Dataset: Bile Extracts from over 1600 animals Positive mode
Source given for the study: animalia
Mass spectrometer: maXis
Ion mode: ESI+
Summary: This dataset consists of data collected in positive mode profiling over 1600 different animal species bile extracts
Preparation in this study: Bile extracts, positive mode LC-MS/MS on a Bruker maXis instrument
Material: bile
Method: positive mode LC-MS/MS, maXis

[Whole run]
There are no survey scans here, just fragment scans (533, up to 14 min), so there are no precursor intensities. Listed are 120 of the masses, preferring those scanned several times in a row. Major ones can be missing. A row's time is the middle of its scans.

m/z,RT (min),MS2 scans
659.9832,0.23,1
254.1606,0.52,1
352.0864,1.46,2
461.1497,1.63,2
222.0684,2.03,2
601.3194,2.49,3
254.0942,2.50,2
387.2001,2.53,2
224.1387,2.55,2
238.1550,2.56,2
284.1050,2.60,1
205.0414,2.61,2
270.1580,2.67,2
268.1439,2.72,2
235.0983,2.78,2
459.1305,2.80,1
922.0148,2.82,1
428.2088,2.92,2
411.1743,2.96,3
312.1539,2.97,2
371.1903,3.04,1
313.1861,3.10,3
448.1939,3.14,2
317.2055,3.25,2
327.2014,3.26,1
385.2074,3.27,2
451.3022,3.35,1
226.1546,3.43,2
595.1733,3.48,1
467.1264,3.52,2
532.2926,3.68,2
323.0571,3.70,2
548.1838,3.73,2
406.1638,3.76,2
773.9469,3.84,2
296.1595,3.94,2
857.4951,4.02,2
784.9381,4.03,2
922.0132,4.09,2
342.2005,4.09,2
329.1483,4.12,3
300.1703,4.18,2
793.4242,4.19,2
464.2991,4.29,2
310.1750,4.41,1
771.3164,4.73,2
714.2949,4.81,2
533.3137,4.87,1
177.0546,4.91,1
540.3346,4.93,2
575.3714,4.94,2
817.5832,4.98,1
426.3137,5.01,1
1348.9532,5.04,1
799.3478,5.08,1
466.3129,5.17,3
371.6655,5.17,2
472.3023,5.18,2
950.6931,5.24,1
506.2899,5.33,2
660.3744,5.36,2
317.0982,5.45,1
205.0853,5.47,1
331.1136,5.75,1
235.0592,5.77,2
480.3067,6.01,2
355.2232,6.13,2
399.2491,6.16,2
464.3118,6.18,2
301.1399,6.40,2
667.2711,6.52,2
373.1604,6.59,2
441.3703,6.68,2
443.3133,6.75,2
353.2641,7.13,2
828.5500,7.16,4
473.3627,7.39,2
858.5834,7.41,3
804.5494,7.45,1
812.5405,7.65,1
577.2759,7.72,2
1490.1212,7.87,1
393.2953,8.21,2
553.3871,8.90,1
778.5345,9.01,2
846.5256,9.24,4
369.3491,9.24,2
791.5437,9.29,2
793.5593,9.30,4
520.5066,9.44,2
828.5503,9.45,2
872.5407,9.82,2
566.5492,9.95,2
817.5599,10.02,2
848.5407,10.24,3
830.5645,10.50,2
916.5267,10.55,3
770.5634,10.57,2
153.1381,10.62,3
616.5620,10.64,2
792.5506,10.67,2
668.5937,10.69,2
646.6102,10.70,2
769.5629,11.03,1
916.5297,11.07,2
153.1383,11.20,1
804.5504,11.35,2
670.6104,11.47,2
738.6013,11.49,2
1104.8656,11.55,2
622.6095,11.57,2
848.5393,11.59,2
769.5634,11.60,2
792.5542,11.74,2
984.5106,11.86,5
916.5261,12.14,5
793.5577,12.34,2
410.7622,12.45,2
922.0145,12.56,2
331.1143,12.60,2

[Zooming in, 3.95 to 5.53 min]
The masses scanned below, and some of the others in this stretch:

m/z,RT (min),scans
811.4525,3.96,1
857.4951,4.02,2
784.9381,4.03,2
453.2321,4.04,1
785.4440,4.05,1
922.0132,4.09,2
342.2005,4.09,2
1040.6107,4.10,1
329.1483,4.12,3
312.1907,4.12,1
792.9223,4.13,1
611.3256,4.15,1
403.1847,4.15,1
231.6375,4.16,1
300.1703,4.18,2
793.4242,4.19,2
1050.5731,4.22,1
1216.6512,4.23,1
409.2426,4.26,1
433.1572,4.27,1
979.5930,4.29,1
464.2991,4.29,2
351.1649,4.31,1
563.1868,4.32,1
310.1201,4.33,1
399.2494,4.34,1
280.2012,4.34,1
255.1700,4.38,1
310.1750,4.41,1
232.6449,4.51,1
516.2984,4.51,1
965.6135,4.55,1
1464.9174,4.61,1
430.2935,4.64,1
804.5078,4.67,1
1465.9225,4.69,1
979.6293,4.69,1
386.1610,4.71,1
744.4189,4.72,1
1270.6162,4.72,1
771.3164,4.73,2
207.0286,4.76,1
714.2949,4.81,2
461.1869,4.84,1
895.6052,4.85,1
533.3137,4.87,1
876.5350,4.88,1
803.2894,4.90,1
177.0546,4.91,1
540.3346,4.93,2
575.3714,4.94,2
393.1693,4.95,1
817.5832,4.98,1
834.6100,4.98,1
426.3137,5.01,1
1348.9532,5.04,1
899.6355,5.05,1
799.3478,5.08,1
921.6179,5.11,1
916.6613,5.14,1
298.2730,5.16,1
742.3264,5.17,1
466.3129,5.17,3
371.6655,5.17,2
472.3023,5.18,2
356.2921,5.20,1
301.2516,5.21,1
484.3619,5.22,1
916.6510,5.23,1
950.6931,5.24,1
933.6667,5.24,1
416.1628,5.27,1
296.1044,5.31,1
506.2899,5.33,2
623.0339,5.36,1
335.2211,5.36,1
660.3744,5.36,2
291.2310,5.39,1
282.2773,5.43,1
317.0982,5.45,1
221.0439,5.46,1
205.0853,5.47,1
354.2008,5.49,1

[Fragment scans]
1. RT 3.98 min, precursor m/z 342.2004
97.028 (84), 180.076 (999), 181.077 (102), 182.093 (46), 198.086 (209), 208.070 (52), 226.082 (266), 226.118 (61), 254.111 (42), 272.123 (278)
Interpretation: Tentative formulas, best first: C16H28N3O5+, score 0.17.

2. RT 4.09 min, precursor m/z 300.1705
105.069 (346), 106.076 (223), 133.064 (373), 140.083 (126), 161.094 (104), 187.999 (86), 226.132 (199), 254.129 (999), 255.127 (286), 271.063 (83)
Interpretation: Tentative composition C17H22N3O2+.

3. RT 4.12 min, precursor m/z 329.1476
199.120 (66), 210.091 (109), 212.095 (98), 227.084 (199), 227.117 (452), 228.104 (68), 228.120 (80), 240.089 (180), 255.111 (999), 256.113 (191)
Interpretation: Ion C18H21N2O4+, likely [M+H]+ of C18H20N2O4; structure open.
Peak assignments: m/z 210.091 C14H12NO+; m/z 227.117 C14H15N2O+; m/z 240.089 C14H12N2O2+•; m/z 255.111 C15H15N2O2+ loss of C3H6O2

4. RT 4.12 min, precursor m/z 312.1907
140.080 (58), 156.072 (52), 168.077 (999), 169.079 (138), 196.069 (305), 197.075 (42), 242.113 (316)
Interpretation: Tentative composition C15H26N3O4+.
Peak assignments: m/z 168.077 C7H10N3O2+; m/z 242.113 C10H16N3O4+ loss of C5H10

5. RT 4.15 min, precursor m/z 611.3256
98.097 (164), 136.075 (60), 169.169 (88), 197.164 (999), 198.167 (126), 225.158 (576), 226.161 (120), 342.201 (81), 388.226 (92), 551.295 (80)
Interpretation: Small ions: 169.169 C10H21N2+, 98.097 C6H12N+.

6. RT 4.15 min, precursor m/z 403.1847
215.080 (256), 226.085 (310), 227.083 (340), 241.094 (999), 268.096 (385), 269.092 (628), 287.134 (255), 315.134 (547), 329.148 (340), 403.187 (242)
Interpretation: Tentative composition C21H27N2O6+. A better scan would help confirm this.
Peak assignments: m/z 215.080 C12H11N2O2+; m/z 226.085 C14H12NO2+; m/z 241.094 C11H15NO5+•; m/z 268.096 C16H14NO3+; m/z 269.092 C15H13N2O3+; m/z 287.134 C13H21NO6+•; m/z 315.134 C17H19N2O4+ loss of C4H8O2; m/z 329.148 C18H21N2O4+ loss of C3H6O2; m/z 403.187 C21H27N2O6+ (precursor)

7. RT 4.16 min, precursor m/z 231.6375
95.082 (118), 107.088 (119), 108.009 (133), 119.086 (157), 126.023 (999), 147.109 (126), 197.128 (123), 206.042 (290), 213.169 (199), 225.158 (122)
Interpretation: No confident match or formula.

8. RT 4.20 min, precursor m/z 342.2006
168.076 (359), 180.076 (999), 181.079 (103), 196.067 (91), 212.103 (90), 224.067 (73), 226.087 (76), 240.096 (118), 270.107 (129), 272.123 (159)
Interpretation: Tentative formulas, best first: C16H28N3O5+, score 0.19.

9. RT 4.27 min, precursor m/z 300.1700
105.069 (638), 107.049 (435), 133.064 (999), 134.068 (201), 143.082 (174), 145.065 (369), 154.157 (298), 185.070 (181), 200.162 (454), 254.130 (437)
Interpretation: Small ions: 154.157 C10H20N+, 107.049 C7H7O+, 105.069 C8H9+.

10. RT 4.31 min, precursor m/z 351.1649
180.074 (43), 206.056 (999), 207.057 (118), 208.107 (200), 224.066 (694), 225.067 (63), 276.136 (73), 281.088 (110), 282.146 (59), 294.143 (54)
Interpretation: Tentative composition C16H23N4O5+.
Peak assignments: m/z 206.056 C9H8N3O3+; m/z 208.107 C10H14N3O2+; m/z 224.066 C9H10N3O4+; m/z 281.088 C11H13N4O5+ loss of C5H10; m/z 294.143 C14H20N3O4+ loss of C2H3NO

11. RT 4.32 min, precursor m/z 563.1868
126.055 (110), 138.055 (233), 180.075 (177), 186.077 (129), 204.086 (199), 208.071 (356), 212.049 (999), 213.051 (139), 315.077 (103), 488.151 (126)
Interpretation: Small ions: 138.055 C7H8NO2+.

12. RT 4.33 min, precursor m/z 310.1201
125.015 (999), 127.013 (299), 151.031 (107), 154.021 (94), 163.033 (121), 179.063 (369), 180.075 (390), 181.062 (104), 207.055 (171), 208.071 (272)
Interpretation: Tentative composition C16H21ClNO3+.

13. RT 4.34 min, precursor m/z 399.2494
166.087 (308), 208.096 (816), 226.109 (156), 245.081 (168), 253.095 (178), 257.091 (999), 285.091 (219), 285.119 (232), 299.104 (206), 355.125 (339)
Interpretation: Tentative composition C18H40O7P+. A better scan would help confirm this. Some main peaks are unassigned, so the spectrum may be mixed.

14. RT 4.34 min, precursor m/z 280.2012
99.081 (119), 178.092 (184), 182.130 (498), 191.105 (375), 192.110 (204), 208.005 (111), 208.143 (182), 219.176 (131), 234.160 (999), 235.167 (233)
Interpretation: Tentative composition C15H26N3O2+.
Peak assignments: m/z 99.081 C6H11O+; m/z 191.105 C12H15O2+ loss of C3H11N3; m/z 208.143 C11H18N3O+ loss of C4H8O; m/z 234.160 C13H20N3O+ loss of C2H6O; m/z 235.167 C13H21N3O+•

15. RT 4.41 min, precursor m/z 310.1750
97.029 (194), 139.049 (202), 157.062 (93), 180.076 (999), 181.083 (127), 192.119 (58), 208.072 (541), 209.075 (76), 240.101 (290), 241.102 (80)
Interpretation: Ion C15H24N3O4+, likely [M+H]+ of C15H23N3O4; structure open.
Peak assignments: m/z 97.029 C5H5O2+; m/z 139.049 C6H7N2O2+; m/z 180.076 C8H10N3O2+; m/z 208.072 C11H12O4+•

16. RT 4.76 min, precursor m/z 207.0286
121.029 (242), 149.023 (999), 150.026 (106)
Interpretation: Precursor loses C3H2O3 to 121.029. Tentative formulas, best first: C10H7O5+, score 0.69.

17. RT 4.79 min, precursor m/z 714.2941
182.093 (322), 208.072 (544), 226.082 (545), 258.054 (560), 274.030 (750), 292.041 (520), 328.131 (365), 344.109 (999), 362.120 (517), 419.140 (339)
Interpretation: Tentative composition C33H48NO16+.
Peak assignments: m/z 182.093 C10H14O3+•; m/z 208.072 C11H12O4+•; m/z 226.082 C11H14O5+•; m/z 274.030 C10H10O9+•; m/z 292.041 C10H12O10+•; m/z 328.131 C22H18NO2+; m/z 344.109 C15H20O9+•; m/z 419.140 C17H25NO11+•

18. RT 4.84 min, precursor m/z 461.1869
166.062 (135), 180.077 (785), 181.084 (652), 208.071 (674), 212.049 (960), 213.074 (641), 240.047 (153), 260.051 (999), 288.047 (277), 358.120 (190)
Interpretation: Not annotated.

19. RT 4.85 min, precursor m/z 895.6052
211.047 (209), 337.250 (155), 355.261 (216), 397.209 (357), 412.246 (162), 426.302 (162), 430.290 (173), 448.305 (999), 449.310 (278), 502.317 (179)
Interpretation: Tentative composition C52H83N2O10+. A better scan would help confirm this.
Peak assignments: m/z 211.047 C9H9NO5+•; m/z 337.250 C24H33O+; m/z 355.261 C24H35O2+; m/z 397.209 C23H29N2O4+; m/z 412.246 C25H34NO4+; m/z 426.302 C20H44NO8+; m/z 448.305 C26H42NO5+; m/z 502.317 C32H42N2O3+•

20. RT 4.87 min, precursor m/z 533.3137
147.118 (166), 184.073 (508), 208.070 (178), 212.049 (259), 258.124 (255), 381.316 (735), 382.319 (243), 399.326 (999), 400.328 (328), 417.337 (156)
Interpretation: Unassigned.

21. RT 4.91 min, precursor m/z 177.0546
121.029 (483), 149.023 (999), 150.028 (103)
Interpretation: [M+H-H2O]+ of C10H10O4; best candidate, uncertain: Monoethyl phthalate, CCOC(=O)c1ccccc1C(=O)O.
Peak assignments: m/z 121.029 C7H5O2+ loss of C3H4O; m/z 149.023 C8H5O3+ loss of C2H4
Chance of each structure for C10H10O4 [M+H-H2O]+: Monoethyl phthalate, CCOC(=O)c1ccccc1C(=O)O, p=0.60; not listed, p=0.40

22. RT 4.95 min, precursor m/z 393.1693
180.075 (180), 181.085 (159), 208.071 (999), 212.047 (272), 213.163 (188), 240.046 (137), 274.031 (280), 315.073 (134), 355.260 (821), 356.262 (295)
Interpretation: No confident match or formula.

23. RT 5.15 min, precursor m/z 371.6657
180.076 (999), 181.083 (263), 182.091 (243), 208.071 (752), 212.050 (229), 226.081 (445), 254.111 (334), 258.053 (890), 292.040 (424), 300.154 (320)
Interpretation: No annotation.

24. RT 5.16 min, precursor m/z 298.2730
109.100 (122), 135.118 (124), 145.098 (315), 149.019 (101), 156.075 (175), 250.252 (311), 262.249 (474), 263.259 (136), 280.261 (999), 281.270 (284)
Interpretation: Tentatively the lipid SPB 18:2;O2 (C18H35NO2, [M+H]+).
Peak assignments: m/z 250.252 C17H32N+ loss of CH4O2; m/z 280.261 C18H34NO+ loss of H2O

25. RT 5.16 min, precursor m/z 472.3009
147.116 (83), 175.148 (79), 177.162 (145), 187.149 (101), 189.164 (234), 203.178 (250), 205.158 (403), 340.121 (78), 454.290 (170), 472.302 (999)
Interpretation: [M+Na]+ of C26H43NO5; probably glycodeoxycholic acid, CC(CCC(=O)NCC(=O)O)C1CCC2C3CCC4CC(O)CCC4(C)C3CC(O)C12C or a near isomer. Likely class: Steroids and steroid derivatives. A better scan would help confirm this.
Peak assignments: m/z 147.116 C11H15+; m/z 175.148 C13H19+; m/z 177.162 C13H21+; m/z 189.164 C14H21+; m/z 203.178 C15H23+; m/z 205.158 C14H21O+; m/z 454.290 C26H41NNaO4+ loss of H2O; m/z 472.302 C26H43NNaO5+ (precursor)
Chance of each structure for C26H43NO5 [M+Na]+: glycodeoxycholic acid, CC(CCC(=O)NCC(=O)O)C1CCC2C3CCC4CC(O)CCC4(C)C3CC(O)C12C, p=0.43; CC(CCC(=O)NCC(=O)O)C1CCC2C3C(O)CC4CCCCC4(C)C3CC(O)C12C (in silico), p=0.06; Glycohyodeoxycholic acid, CC(CCC(=O)NCC(=O)O)C1CCC2C3CC(O)C4CC(O)CCC4(C)C3CCC12C, p=0.03; CC(CCC(=O)O)C1CCC2C3CCC4CC(OC(=O)CN)CCC4(C)C3CC(O)C12C, p=0.03; not listed, p=0.45

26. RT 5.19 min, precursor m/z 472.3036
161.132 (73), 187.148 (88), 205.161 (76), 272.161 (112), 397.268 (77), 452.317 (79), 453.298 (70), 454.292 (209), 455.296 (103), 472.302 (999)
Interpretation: [M+Na]+ of C26H43NO5; probably glycodeoxycholic acid, CC(CCC(=O)NCC(=O)O)C1CCC2C3CCC4CC(O)CCC4(C)C3CC(O)C12C or a near isomer. Likely class: Steroids and steroid derivatives. A better scan would help confirm this.
Peak assignments: m/z 161.132 C12H17+; m/z 187.148 C14H19+; m/z 272.161 C15H23NNaO2+; m/z 397.268 C24H38NaO3+ loss of C2H5NO2; m/z 454.292 C26H41NNaO4+ loss of H2O; m/z 472.302 C26H43NNaO5+ (precursor)
Chance of each structure for C26H43NO5 [M+Na]+: glycodeoxycholic acid, CC(CCC(=O)NCC(=O)O)C1CCC2C3CCC4CC(O)CCC4(C)C3CC(O)C12C, p=0.39; Glycoursodeoxycholic acid, CC(CCC(=O)NCC(=O)O)C1CCC2C3C(O)CC4CC(O)CCC4(C)C3CCC12C, p=0.05; not listed, p=0.56

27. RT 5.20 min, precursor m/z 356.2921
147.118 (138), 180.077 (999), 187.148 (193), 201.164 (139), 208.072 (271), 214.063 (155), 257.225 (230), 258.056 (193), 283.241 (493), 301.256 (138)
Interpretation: The ion is C24H38NO+. A better scan would help confirm this. Some main peaks are unassigned, so the spectrum may be mixed.

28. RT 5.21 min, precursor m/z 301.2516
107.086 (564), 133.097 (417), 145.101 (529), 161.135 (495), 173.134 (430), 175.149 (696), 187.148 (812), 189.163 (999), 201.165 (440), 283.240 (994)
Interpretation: Tentative composition C21H33O+. Possibly formed in the source.

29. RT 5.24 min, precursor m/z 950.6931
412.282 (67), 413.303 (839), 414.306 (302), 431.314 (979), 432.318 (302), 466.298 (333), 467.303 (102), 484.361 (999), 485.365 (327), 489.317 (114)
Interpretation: [2M+NH4]+ of C27H46O6; probably CC(CCCC(CO)C(=O)O)C1CCC2C3C(O)CC4CC(O)CCC4(C)C3CC(O)C12C or a near isomer. Likely class: Steroids and steroid derivatives. Another ion of the same compound would help confirm this.
Peak assignments: m/z 412.282 C26H38NO3+; m/z 413.303 C27H41O3+; m/z 431.314 C27H43O4+; m/z 466.298 C22H44NO9+; m/z 484.361 C27H50NO6+; m/z 489.317 C29H45O6+

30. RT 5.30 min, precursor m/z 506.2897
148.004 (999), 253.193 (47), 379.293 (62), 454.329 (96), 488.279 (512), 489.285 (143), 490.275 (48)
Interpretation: [M+Na]+ of C26H45NO5S; probably Taurolithocholic acid, CC(CCC(=O)NCCS(=O)(=O)O)C1CCC2C3CCC4CC(O)CCC4(C)C3CCC12C or a near isomer. Likely class: Steroids and steroid derivatives.
Peak assignments: m/z 148.004 C2H7NNaO3S+; m/z 379.293 C25H40NaO+; m/z 488.279 C26H43NNaO4S+ loss of H2O

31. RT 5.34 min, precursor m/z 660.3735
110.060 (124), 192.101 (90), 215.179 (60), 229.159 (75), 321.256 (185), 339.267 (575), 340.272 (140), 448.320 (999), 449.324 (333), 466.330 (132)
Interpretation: Tentative composition C36H54NO10+.
Peak assignments: m/z 110.060 C6H8NO+; m/z 192.101 C11H14NO2+; m/z 215.179 C16H23+; m/z 321.256 C24H33+; m/z 339.267 C24H35O+; m/z 448.320 C30H42NO2+; m/z 466.330 C30H44NO3+

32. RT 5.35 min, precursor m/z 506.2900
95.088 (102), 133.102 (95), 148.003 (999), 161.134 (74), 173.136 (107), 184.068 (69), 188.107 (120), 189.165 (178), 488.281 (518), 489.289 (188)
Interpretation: [M+Na]+ of C26H45NO5S; a weak lead is Taurolithocholic acid, CC(CCC(=O)NCCS(=O)(=O)O)C1CCC2C3CCC4CC(O)CCC4(C)C3CCC12C or something close to it. Likely class: Steroids and steroid derivatives.
Peak assignments: m/z 148.003 C2H7NNaO3S+; m/z 161.134 C9H21S+; m/z 173.136 C10H21S+; m/z 188.107 C12H14NO+; m/z 488.281 C26H43NNaO4S+ loss of H2O; m/z 489.289 C26H44NNaO4S+•

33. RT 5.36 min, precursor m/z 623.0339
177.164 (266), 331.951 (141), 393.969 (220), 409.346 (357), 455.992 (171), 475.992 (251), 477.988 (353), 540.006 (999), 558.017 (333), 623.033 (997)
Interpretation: Unknown.

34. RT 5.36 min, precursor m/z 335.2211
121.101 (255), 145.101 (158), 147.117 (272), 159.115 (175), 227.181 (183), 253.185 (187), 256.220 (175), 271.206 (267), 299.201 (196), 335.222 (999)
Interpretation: The ion is C20H31O4+.

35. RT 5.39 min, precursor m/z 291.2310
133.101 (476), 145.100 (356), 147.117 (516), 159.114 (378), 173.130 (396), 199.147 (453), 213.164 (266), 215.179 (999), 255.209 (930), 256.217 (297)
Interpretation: Ion C19H31O2+, likely [M+H]+ of C19H30O2; structure open.
Peak assignments: m/z 133.101 C10H13+; m/z 145.100 C11H13+; m/z 147.117 C11H15+; m/z 213.164 C16H21+; m/z 215.179 C16H23+ loss of C3H8O2; m/z 255.209 C19H27+ loss of 2 H2O; m/z 256.217 C19H28+•
Chance of each structure for C19H30O2 [M+H]+: Androsterone, CC12CCC3C(CCC4CC(O)CCC43C)C1CCC2=O, p=0.23; CC12CCC(O)CC1CCC1C3CCC(=O)CC3CCC12, p=0.06; 3-Hydroxyandrostan-16-one, CC12CCC3C(CCC4CC(O)CCC43C)C1CC(=O)C2, p=0.06; CC12CCC3C(CCC4(C)C(=O)CCC34)C1CCC(O)C2, p=0.03; not listed, p=0.62

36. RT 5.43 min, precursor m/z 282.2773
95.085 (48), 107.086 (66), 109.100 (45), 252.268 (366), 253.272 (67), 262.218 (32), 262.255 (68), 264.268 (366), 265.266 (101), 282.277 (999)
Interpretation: Ion C18H36NO+, likely [M+H]+ of C18H35NO; structure open. A better scan would help confirm this.
Peak assignments: m/z 95.085 C7H11+; m/z 107.086 C8H11+; m/z 252.268 C17H34N+ loss of CH2O; m/z 264.268 C18H34N+ loss of H2O; m/z 282.277 C18H36NO+ (precursor)

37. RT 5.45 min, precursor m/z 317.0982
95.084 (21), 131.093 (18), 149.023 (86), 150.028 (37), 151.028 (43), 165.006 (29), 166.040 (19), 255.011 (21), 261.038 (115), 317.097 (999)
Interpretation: Tentative composition C15H18NaO6+.

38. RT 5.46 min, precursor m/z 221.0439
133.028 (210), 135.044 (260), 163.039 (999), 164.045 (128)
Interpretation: Ion C11H9O5+, likely [M+H]+ of C11H8O5; structure open.
Peak assignments: m/z 133.028 C8H5O2+ loss of C3H4O3; m/z 135.044 C8H7O2+ loss of C3H2O3; m/z 163.039 C9H7O3+ loss of C2H2O2

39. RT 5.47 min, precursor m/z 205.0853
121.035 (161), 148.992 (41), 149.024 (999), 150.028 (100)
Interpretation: The ion is C12H13O3+. A better scan would help confirm this.

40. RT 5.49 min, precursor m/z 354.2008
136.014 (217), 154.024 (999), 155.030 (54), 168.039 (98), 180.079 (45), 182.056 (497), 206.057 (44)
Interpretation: Small ions: 168.039 C6H6N3O3+. Tentative formulas, best first: C17H28N3O5+, score 0.32.

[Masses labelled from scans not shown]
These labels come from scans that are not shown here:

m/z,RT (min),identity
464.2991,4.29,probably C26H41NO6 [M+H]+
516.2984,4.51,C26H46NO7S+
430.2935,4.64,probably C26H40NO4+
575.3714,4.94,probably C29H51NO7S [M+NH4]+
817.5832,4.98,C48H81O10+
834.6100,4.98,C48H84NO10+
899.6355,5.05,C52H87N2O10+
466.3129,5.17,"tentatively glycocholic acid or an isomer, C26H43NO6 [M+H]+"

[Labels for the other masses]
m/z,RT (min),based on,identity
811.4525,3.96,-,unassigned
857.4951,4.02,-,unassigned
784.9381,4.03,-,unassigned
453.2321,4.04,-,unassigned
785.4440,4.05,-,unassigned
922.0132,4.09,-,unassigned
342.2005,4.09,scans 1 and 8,unassigned
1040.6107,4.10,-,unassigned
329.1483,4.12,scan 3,probably C18H20N2O4 [M+H]+
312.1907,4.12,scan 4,tentatively C15H26N3O4+
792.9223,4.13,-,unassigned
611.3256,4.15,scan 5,unassigned
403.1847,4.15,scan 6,tentatively C21H27N2O6+
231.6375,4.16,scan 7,unassigned
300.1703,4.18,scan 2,tentatively C17H22N3O2+
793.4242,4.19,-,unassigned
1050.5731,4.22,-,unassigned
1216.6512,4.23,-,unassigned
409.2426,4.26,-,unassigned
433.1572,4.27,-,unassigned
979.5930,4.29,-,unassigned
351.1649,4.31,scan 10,tentatively C16H23N4O5+
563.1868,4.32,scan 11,unassigned
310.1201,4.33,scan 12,tentatively C16H21ClNO3+
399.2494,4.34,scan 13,tentatively C18H40O7P+ (the spectrum may be mixed)
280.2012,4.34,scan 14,tentatively C15H26N3O2+
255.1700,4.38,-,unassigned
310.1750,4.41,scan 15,probably C15H23N3O4 [M+H]+
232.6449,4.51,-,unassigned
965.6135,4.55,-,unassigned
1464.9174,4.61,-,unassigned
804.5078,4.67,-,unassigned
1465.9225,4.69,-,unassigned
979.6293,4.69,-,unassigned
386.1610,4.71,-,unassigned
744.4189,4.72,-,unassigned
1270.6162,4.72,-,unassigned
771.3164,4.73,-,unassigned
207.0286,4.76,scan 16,unassigned
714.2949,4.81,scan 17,tentatively C33H48NO16+
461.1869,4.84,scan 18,unassigned
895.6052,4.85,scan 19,tentatively C52H83N2O10+
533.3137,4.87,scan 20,unassigned
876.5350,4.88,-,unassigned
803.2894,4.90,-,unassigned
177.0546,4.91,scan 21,"tentatively Monoethyl phthalate, C10H10O4 [M+H-H2O]+, usually a lab contaminant"
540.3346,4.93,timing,probably [M+H-H2O]+ of the molecule that gives 575.3714 (C29H51NO7S)
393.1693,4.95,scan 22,unassigned
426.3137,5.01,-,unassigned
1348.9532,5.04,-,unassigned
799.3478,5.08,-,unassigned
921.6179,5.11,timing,probably [2M+Na]+ of the molecule that gives 472.3023 (likely glycodeoxycholic acid or an isomer)
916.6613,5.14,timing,probably [2M+NH4]+ of the molecule that gives 472.3023 (likely glycodeoxycholic acid or an isomer)
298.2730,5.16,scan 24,"tentatively SPB 18:2;O2, C18H35NO2 [M+H]+"
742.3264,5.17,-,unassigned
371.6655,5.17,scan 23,unassigned
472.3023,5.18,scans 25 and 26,"likely glycodeoxycholic acid or an isomer, C26H43NO5 [M+Na]+"
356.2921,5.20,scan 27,probably C24H38NO+ (the spectrum may be mixed)
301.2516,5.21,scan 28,tentatively C21H33O+
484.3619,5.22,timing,probably [M+NH4]+ of the molecule that gives 950.6931 (C27H46O6)
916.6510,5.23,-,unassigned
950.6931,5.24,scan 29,"likely CC(CCCC(CO)C(=O)O)C1CCC2C3C(O)CC4CC(O)CCC4(C)C3CC(O)C12C or an isomer, C27H46O6 [2M+NH4]+"
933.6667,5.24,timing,probably [2M+H]+ of the molecule that gives 950.6931 (C27H46O6)
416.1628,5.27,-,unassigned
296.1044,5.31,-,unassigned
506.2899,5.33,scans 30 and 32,"likely Taurolithocholic acid or an isomer, C26H45NO5S [M+Na]+"
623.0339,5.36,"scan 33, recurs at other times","unassigned (perhaps background, or a peak's tail)"
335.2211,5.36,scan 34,probably C20H31O4+
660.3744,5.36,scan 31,tentatively C36H54NO10+
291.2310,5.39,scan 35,probably C19H30O2 [M+H]+
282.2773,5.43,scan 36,probably C18H35NO [M+H]+
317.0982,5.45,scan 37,tentatively C15H18NaO6+
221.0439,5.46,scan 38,probably C11H8O5 [M+H]+
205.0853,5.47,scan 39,probably C12H13O3+
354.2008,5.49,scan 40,unassigned

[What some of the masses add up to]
- At 4.94 min, 2 masses probably come from one molecule, C29H51NO7S: 575.3714 [M+NH4]+ and 540.3346 [M+H-H2O]+.
- At 5.18 min, 3 masses probably come from one molecule, likely glycodeoxycholic acid or an isomer (C26H43NO5): 472.3023 [M+Na]+, 921.6179 [2M+Na]+ and 916.6613 [2M+NH4]+.
- At 5.24 min, 3 masses probably come from one molecule, likely CC(CCCC(CO)C(=O)O)C1CCC2C3C(O)CC4CC(O)CCC4(C)C3CC(O)C12C or an isomer (C27H46O6): 950.6931 [2M+NH4]+, 484.3619 [M+NH4]+ and 933.6667 [2M+H]+.